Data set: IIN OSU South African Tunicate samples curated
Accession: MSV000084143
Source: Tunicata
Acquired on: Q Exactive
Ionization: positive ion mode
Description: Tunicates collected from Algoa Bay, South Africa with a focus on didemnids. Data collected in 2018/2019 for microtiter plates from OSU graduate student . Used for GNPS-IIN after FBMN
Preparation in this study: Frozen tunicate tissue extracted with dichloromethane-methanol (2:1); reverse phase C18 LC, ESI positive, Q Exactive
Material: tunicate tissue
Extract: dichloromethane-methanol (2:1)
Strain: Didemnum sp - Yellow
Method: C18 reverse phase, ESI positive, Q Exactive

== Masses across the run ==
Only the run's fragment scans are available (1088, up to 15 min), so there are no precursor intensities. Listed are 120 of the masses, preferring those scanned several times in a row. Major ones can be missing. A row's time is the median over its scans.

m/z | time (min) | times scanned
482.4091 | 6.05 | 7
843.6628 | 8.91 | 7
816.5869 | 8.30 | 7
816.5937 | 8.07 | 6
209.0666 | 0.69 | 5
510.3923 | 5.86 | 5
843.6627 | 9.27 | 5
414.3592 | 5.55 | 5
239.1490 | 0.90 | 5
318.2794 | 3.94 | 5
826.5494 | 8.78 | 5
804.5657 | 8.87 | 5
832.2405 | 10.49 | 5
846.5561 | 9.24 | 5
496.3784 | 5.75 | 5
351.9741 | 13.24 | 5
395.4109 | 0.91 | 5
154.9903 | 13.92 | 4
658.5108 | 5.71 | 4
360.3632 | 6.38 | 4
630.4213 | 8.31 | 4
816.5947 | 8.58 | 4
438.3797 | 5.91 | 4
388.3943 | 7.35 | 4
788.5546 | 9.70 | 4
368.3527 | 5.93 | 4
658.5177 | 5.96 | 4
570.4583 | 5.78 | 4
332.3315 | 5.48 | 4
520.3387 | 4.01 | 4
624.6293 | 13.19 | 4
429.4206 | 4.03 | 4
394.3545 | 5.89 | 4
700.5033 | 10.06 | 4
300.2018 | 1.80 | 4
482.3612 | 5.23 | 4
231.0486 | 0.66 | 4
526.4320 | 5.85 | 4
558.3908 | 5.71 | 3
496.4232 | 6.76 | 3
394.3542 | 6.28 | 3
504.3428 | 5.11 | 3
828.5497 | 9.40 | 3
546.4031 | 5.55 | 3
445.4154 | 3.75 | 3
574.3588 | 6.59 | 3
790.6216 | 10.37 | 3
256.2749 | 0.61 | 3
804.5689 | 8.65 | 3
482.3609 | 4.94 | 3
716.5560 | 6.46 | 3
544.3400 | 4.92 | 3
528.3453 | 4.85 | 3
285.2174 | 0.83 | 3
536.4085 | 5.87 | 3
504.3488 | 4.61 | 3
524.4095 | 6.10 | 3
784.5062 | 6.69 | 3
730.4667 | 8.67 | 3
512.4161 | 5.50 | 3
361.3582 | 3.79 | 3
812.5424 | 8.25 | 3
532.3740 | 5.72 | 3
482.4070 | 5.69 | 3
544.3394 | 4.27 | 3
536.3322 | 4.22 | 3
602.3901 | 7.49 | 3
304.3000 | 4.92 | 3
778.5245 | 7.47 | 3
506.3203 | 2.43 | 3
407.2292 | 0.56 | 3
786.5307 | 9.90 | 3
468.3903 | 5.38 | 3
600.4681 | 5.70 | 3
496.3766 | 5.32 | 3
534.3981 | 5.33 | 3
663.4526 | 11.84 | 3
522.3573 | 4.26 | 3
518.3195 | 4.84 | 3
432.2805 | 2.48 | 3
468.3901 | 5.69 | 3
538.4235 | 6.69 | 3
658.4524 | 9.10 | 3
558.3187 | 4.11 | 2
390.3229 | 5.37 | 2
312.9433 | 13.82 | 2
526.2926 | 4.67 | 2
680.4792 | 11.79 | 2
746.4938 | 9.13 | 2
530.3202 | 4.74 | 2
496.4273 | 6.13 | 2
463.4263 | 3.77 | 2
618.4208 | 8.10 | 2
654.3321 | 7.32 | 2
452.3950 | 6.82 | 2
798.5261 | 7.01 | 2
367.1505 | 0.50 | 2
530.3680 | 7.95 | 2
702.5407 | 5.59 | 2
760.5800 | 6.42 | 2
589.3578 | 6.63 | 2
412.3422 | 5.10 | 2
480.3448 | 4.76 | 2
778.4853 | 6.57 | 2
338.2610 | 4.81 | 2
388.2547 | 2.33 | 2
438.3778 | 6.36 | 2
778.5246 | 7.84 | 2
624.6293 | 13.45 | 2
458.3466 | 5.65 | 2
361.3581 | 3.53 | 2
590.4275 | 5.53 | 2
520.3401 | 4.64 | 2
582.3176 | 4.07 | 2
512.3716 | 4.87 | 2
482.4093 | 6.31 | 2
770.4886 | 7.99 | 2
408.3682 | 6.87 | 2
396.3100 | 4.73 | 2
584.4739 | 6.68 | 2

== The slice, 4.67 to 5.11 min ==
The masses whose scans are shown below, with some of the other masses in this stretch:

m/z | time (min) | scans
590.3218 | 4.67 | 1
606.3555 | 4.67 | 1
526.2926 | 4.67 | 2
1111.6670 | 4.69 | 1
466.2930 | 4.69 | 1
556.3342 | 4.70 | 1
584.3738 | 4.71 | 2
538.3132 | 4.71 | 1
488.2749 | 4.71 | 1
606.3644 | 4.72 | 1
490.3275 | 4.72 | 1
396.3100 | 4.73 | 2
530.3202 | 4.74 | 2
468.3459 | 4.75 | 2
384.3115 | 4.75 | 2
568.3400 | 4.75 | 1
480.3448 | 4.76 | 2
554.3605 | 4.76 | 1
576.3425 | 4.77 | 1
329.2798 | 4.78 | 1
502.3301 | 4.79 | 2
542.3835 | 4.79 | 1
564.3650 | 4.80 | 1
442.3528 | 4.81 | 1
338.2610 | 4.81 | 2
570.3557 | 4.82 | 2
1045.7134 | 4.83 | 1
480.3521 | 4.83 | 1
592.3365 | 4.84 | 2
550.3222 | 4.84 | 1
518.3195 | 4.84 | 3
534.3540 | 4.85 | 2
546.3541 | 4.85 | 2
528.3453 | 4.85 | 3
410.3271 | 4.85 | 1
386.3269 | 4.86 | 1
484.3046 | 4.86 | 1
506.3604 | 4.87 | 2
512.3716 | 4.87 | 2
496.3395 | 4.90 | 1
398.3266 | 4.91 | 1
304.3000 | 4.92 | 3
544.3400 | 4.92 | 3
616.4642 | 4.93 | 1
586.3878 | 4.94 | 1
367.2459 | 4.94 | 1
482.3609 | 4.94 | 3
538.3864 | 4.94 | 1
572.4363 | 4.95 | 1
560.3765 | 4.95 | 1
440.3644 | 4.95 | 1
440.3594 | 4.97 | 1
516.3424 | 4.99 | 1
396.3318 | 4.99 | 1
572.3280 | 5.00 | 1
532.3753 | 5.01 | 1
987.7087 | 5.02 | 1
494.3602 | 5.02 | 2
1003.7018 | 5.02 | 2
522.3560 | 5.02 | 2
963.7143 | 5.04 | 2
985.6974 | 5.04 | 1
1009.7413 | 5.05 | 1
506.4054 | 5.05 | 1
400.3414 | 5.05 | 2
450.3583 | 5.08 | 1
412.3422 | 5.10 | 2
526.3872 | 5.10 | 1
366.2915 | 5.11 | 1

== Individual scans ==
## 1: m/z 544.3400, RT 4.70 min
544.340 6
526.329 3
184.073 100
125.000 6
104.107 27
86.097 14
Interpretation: lysophosphatidylcholine; LPC 20:4; C28H50NO7P; [M+H]+.
Assigned peaks: 86.097 C5H12N+; 104.107 C5H14NO+; 125.000 C2H6O4P+; 544.340 precursor

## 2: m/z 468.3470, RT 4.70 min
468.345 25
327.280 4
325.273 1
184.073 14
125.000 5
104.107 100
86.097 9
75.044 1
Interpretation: Ion formula probably C23H51NO6P+. This scan alone may not settle the call.
Assigned peaks: 86.097 C5H12N+; 104.107 C5H14NO+; 125.000 C2H6O4P+; 468.345 precursor

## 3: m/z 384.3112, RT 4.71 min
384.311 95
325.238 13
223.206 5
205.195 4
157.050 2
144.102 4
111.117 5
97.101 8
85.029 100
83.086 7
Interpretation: acylcarnitine; CAR 15:1; C22H41NO4; [M+H]+.
Assigned peaks: 83.086 C6H11+; 85.029 C4H5O2+; 97.101 C7H13+; 111.117 C8H15+; 144.102 C7H14NO2+; 223.206 C15H27O+; 325.238 C19H33O4+ (loss of C3H9N); 384.311 precursor

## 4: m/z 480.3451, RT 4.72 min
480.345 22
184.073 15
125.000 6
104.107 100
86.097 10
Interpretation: Ion formula C24H51NO6P+; adduct and structure open. Class: Glycerophospholipids.
Assigned peaks: 86.097 C5H12N+; 104.107 C5H14NO+; 125.000 C2H6O4P+; 480.345 precursor

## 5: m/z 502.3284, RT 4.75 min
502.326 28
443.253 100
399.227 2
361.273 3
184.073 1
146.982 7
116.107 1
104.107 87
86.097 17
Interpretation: Ion C24H50NNaO6P+, likely [M+Na]+ of C24H50NO6P; structure open. Class: Glycerophospholipids.
Assigned peaks: 86.097 C5H12N+; 104.107 C5H14NO+; 146.982 C2H5NaO4P+; 443.253 C21H41NaO6P+ (loss of C3H9N); 502.326 precursor

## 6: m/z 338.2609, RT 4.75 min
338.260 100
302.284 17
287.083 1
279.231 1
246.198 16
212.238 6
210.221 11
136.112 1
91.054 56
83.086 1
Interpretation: Ion formula C21H37ClN+; adduct and structure open. Class: Benzene and substituted derivatives.
Assigned peaks: 91.054 C7H7+; 210.221 C14H28N+; 212.238 C14H30N+; 246.198 C14H29ClN+ (loss of C7H8); 302.284 C21H36N+ (loss of HCl); 338.260 precursor

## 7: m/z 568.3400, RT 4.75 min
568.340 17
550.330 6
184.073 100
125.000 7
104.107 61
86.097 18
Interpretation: Fragments are those of a lysophosphatidylcholine. Mass fits LPC 22:6, C30H50NO7P, as [M+H]+.
Assigned peaks: 86.097 C5H12N+; 104.107 C5H14NO+; 125.000 C2H6O4P+; 550.330 C30H49NO6P+ (loss of H2O); 568.340 precursor

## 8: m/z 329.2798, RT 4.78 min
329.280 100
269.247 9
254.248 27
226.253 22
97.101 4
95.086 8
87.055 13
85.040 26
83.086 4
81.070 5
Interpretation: Ion formula C18H37N2O3+; adduct and structure open.
Assigned peaks: 81.070 C6H9+; 83.086 C6H11+; 85.040 C3H5N2O+; 87.055 C3H7N2O+; 95.086 C7H11+; 97.101 C7H13+; 226.253 C15H32N+; 254.248 C16H32NO+ (loss of C2H5NO2); 269.247 C17H33O2+ (loss of CH4N2O); 329.280 precursor

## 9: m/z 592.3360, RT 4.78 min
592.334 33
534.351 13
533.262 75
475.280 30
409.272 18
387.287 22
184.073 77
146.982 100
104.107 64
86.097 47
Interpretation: Likely the lipid LPC 22:5 (C30H52NO7P, [M+Na]+).
Assigned peaks: 86.097 C5H12N+; 104.107 C5H14NO+; 146.982 C2H5NaO4P+; 387.287 C23H40NaO3+; 533.262 C27H43NaO7P+ (loss of C3H9N); 592.334 precursor

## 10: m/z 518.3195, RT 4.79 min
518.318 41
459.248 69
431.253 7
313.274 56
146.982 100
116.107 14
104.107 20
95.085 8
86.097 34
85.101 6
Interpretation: Level 3: C24H50NO7P | [M+Na]+ | LPC 16:0 or isomer. (lysophosphatidylcholine).
Assigned peaks: 85.101 C6H13+; 86.097 C5H12N+; 95.085 C7H11+; 104.107 C5H14NO+; 146.982 C2H5NaO4P+; 313.274 C19H37O3+; 459.248 C21H41NaO7P+ (loss of C3H9N); 518.318 precursor

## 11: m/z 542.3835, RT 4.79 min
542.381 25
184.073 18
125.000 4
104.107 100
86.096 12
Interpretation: Ion formula C26H57NO8P+; adduct and structure open. Class: Glycerophospholipids.
Assigned peaks: 86.096 C5H12N+; 104.107 C5H14NO+; 542.381 precursor

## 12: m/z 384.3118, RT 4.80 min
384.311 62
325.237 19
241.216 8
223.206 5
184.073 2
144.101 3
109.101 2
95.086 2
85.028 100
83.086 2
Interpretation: Level 3: CAR 15:1 | C22H41NO4 | [M+H]+.
Assigned peaks: 85.028 C4H5O2+; 223.206 C15H27O+; 241.216 C15H29O2+; 325.237 C19H33O4+ (loss of C3H9N); 384.311 precursor

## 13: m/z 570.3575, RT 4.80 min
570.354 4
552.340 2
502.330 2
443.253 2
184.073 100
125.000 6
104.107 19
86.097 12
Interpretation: Comes out with scan 9, and together they fit one molecule, C30H52NO7P, as [M+Na]+ there and [M+H]+ here. Level 3: LPC 22:5 | C30H52NO7P | [M+H]+.
Assigned peaks: 86.097 C5H12N+; 104.107 C5H14NO+; 125.000 C2H6O4P+; 570.354 precursor

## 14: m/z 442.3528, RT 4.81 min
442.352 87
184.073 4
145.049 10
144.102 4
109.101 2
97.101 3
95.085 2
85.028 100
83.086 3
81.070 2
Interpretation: Fragments are those of a acylcarnitine. Mass fits CAR 18:1;O, C25H47NO5, as [M+H]+.
Assigned peaks: 85.028 C4H5O2+; 144.102 C7H14NO2+; 145.049 C6H9O4+; 442.352 precursor

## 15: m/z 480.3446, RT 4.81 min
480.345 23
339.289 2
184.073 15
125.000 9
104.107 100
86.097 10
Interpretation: Ion formula C24H51NO6P+; adduct and structure open. Class: Glycerophospholipids.
Assigned peaks: 86.097 C5H12N+; 104.107 C5H14NO+; 125.000 C2H6O4P+; 480.345 precursor

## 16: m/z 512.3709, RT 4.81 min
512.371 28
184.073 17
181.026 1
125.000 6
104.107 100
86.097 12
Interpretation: Ion formula C25H55NO7P+; adduct and structure open. Class: Glycerophospholipids.
Assigned peaks: 86.097 C5H12N+; 104.107 C5H14NO+; 125.000 C2H6O4P+; 512.371 precursor

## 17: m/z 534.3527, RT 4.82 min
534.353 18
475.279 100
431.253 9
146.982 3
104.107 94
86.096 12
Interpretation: Ion C25H54NNaO7P+, likely [M+Na]+ of C25H54NO7P; structure open. Class: Glycerophospholipids.
Assigned peaks: 86.096 C5H12N+; 104.107 C5H14NO+; 431.253 C20H41NaO6P+; 475.279 C22H45NaO7P+ (loss of C3H9N); 534.353 precursor

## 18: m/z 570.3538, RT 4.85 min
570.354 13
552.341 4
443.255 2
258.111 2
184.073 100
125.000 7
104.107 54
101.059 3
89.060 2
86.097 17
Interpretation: Appears at about the same time as scan 9, and together they fit one molecule, C30H52NO7P, as [M+Na]+ there and [M+H]+ here. LPC 22:5, C30H52NO7P, [M+H]+; lysophosphatidylcholine by its class-specific fragments.
Assigned peaks: 86.097 C5H12N+; 104.107 C5H14NO+; 125.000 C2H6O4P+; 570.354 precursor

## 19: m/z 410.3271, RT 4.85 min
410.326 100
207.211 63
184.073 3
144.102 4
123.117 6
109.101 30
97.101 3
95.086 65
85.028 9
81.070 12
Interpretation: Ion formula C24H44NO4+; adduct and structure open. Class: Fatty Acyls.
Assigned peaks: 81.070 C6H9+; 85.028 C4H5O2+; 95.086 C7H11+; 97.101 C7H13+; 109.101 C8H13+; 123.117 C9H15+; 144.102 C7H14NO2+; 207.211 C15H27+; 410.326 precursor

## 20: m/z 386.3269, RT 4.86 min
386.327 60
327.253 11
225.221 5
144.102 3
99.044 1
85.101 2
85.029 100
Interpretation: Fragments are those of a acylcarnitine. Mass fits CAR 15:0, C22H43NO4, as [M+H]+.
Assigned peaks: 85.029 C4H5O2+; 225.221 C15H29O+; 327.253 C19H35O4+ (loss of C3H9N); 386.327 precursor

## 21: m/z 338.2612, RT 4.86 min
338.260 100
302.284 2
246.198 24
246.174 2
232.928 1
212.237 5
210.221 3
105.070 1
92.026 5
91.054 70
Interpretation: Ion formula C21H37ClN+; adduct and structure open. Class: Benzene and substituted derivatives.
Assigned peaks: 91.054 C7H7+; 92.026 C3H7ClN+; 212.237 C14H30N+; 246.198 C14H29ClN+ (loss of C7H8); 338.260 precursor

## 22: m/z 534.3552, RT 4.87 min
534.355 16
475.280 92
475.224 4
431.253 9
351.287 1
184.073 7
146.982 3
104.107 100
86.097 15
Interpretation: Ion C25H54NNaO7P+, likely [M+Na]+ of C25H54NO7P; structure open. Class: Glycerophospholipids.
Assigned peaks: 86.097 C5H12N+; 104.107 C5H14NO+; 431.253 C20H41NaO6P+; 475.280 C22H45NaO7P+ (loss of C3H9N); 534.355 precursor

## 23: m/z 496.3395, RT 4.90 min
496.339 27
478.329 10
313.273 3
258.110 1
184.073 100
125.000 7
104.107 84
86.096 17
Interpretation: Appears at about the same time as scan 10, and together they fit one molecule, C24H50NO7P, as [M+Na]+ there and [M+H]+ here. lysophosphatidylcholine; LPC 16:0; C24H50NO7P; [M+H]+.
Assigned peaks: 86.096 C5H12N+; 104.107 C5H14NO+; 125.000 C2H6O4P+; 478.329 C24H49NO6P+ (loss of H2O); 496.339 precursor

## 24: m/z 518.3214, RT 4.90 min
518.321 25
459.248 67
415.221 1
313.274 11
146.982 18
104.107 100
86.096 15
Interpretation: Elutes with scan 23, and together they fit one molecule, C24H50NO7P, as [M+H]+ there and [M+Na]+ here. C24H50NO7P, seen as [M+Na]+: LPC 16:0. (lysophosphatidylcholine).
Assigned peaks: 86.096 C5H12N+; 104.107 C5H14NO+; 146.982 C2H5NaO4P+; 313.274 C19H37O3+; 415.221 C19H37NaO6P+; 459.248 C21H41NaO7P+ (loss of C3H9N); 518.321 precursor

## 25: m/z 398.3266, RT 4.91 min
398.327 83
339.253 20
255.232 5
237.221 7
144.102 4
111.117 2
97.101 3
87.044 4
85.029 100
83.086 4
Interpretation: Level 3: CAR 16:1 | C23H43NO4 | [M+H]+.
Assigned peaks: 85.029 C4H5O2+; 87.044 C4H7O2+; 144.102 C7H14NO2+; 237.221 C16H29O+; 255.232 C16H31O2+; 339.253 C20H35O4+ (loss of C3H9N); 398.327 precursor

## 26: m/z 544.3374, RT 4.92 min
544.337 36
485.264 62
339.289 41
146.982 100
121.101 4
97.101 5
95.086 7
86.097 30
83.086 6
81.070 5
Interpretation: Ion C26H52NNaO7P+, likely [M+Na]+ of C26H52NO7P; structure open. Class: Glycerophospholipids.
Assigned peaks: 81.070 C6H9+; 83.086 C6H11+; 86.097 C5H12N+; 95.086 C7H11+; 97.101 C7H13+; 146.982 C2H5NaO4P+; 339.289 C21H39O3+; 485.264 C23H43NaO7P+ (loss of C3H9N); 544.337 precursor

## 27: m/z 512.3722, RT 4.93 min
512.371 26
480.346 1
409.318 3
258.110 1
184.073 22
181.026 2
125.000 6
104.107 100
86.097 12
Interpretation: Appears at about the same time as scan 17, and together they fit one molecule, C25H54NO7P, as [M+Na]+ there and [M+H]+ here. That would make the ion C25H55NO7P+.
Assigned peaks: 86.097 C5H12N+; 104.107 C5H14NO+; 125.000 C2H6O4P+; 512.371 precursor

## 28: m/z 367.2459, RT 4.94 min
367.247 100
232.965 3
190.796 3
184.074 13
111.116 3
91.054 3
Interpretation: Low-mass fragments fit 111.116 C8H15+, 91.054 C7H7+. Possible markers: 91.054 (benzyl or tropylium).

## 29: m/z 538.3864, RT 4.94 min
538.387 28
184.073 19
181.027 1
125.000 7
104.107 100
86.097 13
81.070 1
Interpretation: A weak lead: LPC 19:0, C27H56NO7P, [M+H]+.
Assigned peaks: 86.097 C5H12N+; 104.107 C5H14NO+; 125.000 C2H6O4P+; 538.387 precursor

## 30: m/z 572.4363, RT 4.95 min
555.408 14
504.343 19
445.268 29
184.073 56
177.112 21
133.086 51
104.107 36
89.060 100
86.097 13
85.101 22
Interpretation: Precursor loses NH3 to 555.408. Low-mass fragments fit 133.086 C6H13O3+, 104.107 C5H14NO+, 89.060 C4H9O2+, 86.097 C5H12N+, 85.101 C6H13+. Possible markers: 133.086 (polyethylene glycol unit), 104.107 (choline), 89.060 (polyethylene glycol unit).

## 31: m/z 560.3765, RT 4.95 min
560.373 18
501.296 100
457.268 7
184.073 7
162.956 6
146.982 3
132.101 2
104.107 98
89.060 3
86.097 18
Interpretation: Low-mass fragments fit 104.107 C5H14NO+, 86.097 C5H12N+. Possible markers: 104.107 (choline).

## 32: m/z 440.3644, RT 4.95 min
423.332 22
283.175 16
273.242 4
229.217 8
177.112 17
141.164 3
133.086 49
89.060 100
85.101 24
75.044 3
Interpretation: Low-mass fragments fit 133.086 C6H13O3+, 89.060 C4H9O2+, 85.101 C6H13+. Possible markers: 133.086 (polyethylene glycol unit), 89.060 (polyethylene glycol unit).

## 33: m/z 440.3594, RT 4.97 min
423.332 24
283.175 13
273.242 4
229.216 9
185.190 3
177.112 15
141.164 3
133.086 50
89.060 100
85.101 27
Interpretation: Ion C22H50NO7+, likely [M+NH4]+ of C22H46O7; structure open. Class: Organooxygen compounds.
Possible structures for C22H46O7 [M+NH4]+ (probability): CCCCCCCCCCOCCOCCOCCOCCOCCOCCO: 0.45; CC(C)CCCCCCCOCCOCCOCCOCCOCCOCCO: 0.06; other: 0.49
Assigned peaks: 85.101 C6H13+; 89.060 C4H9O2+; 133.086 C6H13O3+; 177.112 C8H17O4+; 229.216 C14H29O2+; 283.175 C12H27O7+; 423.332 C22H47O7+ (loss of NH3)

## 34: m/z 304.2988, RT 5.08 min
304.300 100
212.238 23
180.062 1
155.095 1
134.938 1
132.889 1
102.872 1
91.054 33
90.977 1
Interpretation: Benzododecinium, CCCCCCCCCCCC[N+](C)(C)Cc1ccccc1 or a close isomer (C21H38N, [M]+). Class: Benzene and substituted derivatives.
Assigned peaks: 91.054 C7H7+; 212.238 C14H30N+ (loss of C7H8); 304.300 precursor

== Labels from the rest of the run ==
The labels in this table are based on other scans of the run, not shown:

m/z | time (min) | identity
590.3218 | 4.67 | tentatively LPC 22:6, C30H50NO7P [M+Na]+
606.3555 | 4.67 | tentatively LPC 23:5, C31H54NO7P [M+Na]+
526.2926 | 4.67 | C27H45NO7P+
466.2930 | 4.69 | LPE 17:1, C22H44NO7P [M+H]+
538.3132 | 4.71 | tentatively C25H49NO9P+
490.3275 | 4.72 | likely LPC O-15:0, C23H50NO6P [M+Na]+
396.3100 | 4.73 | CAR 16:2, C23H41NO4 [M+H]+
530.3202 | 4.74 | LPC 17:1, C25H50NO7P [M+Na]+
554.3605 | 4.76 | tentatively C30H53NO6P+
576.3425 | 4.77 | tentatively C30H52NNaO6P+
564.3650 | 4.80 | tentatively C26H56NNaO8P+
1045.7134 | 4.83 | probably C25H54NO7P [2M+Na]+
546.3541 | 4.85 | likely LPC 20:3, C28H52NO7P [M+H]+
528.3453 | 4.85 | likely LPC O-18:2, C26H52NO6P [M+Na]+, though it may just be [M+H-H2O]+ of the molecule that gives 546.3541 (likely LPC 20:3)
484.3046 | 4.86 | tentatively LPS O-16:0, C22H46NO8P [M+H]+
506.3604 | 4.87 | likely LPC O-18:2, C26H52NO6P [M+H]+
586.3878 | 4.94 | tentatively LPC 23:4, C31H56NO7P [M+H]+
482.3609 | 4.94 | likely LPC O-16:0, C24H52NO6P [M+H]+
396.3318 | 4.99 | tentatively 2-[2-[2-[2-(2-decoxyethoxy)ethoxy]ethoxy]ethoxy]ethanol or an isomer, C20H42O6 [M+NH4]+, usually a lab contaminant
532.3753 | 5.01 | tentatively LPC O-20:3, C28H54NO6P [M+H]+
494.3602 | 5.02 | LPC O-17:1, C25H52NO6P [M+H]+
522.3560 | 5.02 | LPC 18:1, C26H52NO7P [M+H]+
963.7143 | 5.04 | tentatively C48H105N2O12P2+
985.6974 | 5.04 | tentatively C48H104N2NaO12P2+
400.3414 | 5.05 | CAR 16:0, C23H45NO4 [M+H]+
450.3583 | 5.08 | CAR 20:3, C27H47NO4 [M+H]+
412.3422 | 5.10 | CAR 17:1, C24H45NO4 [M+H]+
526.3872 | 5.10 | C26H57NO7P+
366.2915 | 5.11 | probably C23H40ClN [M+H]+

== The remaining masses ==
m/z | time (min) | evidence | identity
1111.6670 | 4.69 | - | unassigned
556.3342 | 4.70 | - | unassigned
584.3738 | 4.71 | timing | probably [M+H]+ of the molecule that gives 606.3555 (tentatively LPC 23:5)
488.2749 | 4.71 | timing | probably [M+Na]+ of the molecule that gives 466.2930 (LPE 17:1)
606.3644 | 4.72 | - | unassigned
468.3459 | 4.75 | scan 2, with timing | probably [M+H]+ of the molecule that gives 490.3275 (likely LPC O-15:0)
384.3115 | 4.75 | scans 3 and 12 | CAR 15:1, C22H41NO4 [M+H]+
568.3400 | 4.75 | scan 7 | LPC 22:6, C30H50NO7P [M+H]+
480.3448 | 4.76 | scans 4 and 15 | C24H51NO6P+
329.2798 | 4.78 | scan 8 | C18H37N2O3+
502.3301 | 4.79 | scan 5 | probably C24H50NO6P [M+Na]+
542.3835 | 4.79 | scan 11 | C26H57NO8P+
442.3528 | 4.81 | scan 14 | CAR 18:1;O, C25H47NO5 [M+H]+
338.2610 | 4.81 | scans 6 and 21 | C21H37ClN+
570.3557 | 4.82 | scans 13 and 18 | LPC 22:5, C30H52NO7P [M+H]+
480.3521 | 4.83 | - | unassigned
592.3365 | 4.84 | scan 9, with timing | probably [M+Na]+ of the molecule that gives 570.3557 (LPC 22:5)
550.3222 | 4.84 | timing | probably [M+2Na-H]+ of the molecule that gives 506.3604 (likely LPC O-18:2)
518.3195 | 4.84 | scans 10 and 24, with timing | probably [M+Na]+ of the molecule that gives 496.3395 (LPC 16:0)
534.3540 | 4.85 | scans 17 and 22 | probably C25H54NO7P [M+Na]+
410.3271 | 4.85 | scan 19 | C24H44NO4+
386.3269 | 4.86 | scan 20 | CAR 15:0, C22H43NO4 [M+H]+
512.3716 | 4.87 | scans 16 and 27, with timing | probably [M+H]+ of the molecule that gives 534.3540 (C25H54NO7P)
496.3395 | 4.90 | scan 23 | LPC 16:0, C24H50NO7P [M+H]+
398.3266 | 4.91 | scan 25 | CAR 16:1, C23H43NO4 [M+H]+
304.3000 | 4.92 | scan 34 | Benzododecinium or an isomer, C21H38N [M]+, usually a lab contaminant
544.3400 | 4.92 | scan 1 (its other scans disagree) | LPC 20:4, C28H50NO7P [M+H]+
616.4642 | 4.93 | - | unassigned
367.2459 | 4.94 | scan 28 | unassigned
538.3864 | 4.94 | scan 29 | tentatively LPC 19:0, C27H56NO7P [M+H]+
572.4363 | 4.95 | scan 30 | unassigned
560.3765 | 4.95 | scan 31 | unassigned
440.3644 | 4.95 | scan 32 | unassigned
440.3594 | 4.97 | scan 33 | probably C22H46O7 [M+NH4]+
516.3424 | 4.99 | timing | probably [M+Na]+ of the molecule that gives 494.3602 (LPC O-17:1)
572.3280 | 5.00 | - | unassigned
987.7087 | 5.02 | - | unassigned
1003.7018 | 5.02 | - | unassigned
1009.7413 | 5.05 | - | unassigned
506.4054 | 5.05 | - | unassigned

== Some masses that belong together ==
- At 4.67 min, 2 masses probably come from one molecule, tentatively LPC 23:5 (C31H54NO7P): 606.3555 [M+Na]+ and 584.3738 [M+H]+.
- At 4.69 min, 2 masses probably come from one molecule, LPE 17:1 (C22H44NO7P): 466.2930 [M+H]+ and 488.2749 [M+Na]+.
- At 4.72 min, 2 masses probably come from one molecule, likely LPC O-15:0 (C23H50NO6P): 490.3275 [M+Na]+ and 468.3459 [M+H]+.
- At 4.82 min, 2 masses probably come from one molecule, LPC 22:5 (C30H52NO7P): 570.3557 [M+H]+ and 592.3365 [M+Na]+.
- At 4.85 min, 2 masses probably come from one molecule, C25H54NO7P: 534.3540 [M+Na]+ and 512.3716 [M+H]+.
- At 4.87 min, 2 masses probably come from one molecule, likely LPC O-18:2 (C26H52NO6P): 506.3604 [M+H]+ and 550.3222 [M+2Na-H]+.
- At 4.90 min, 2 masses probably come from one molecule, LPC 16:0 (C24H50NO7P): 496.3395 [M+H]+ and 518.3195 [M+Na]+.
- At 5.02 min, 2 masses probably come from one molecule, LPC O-17:1 (C25H52NO6P): 494.3602 [M+H]+ and 516.3424 [M+Na]+.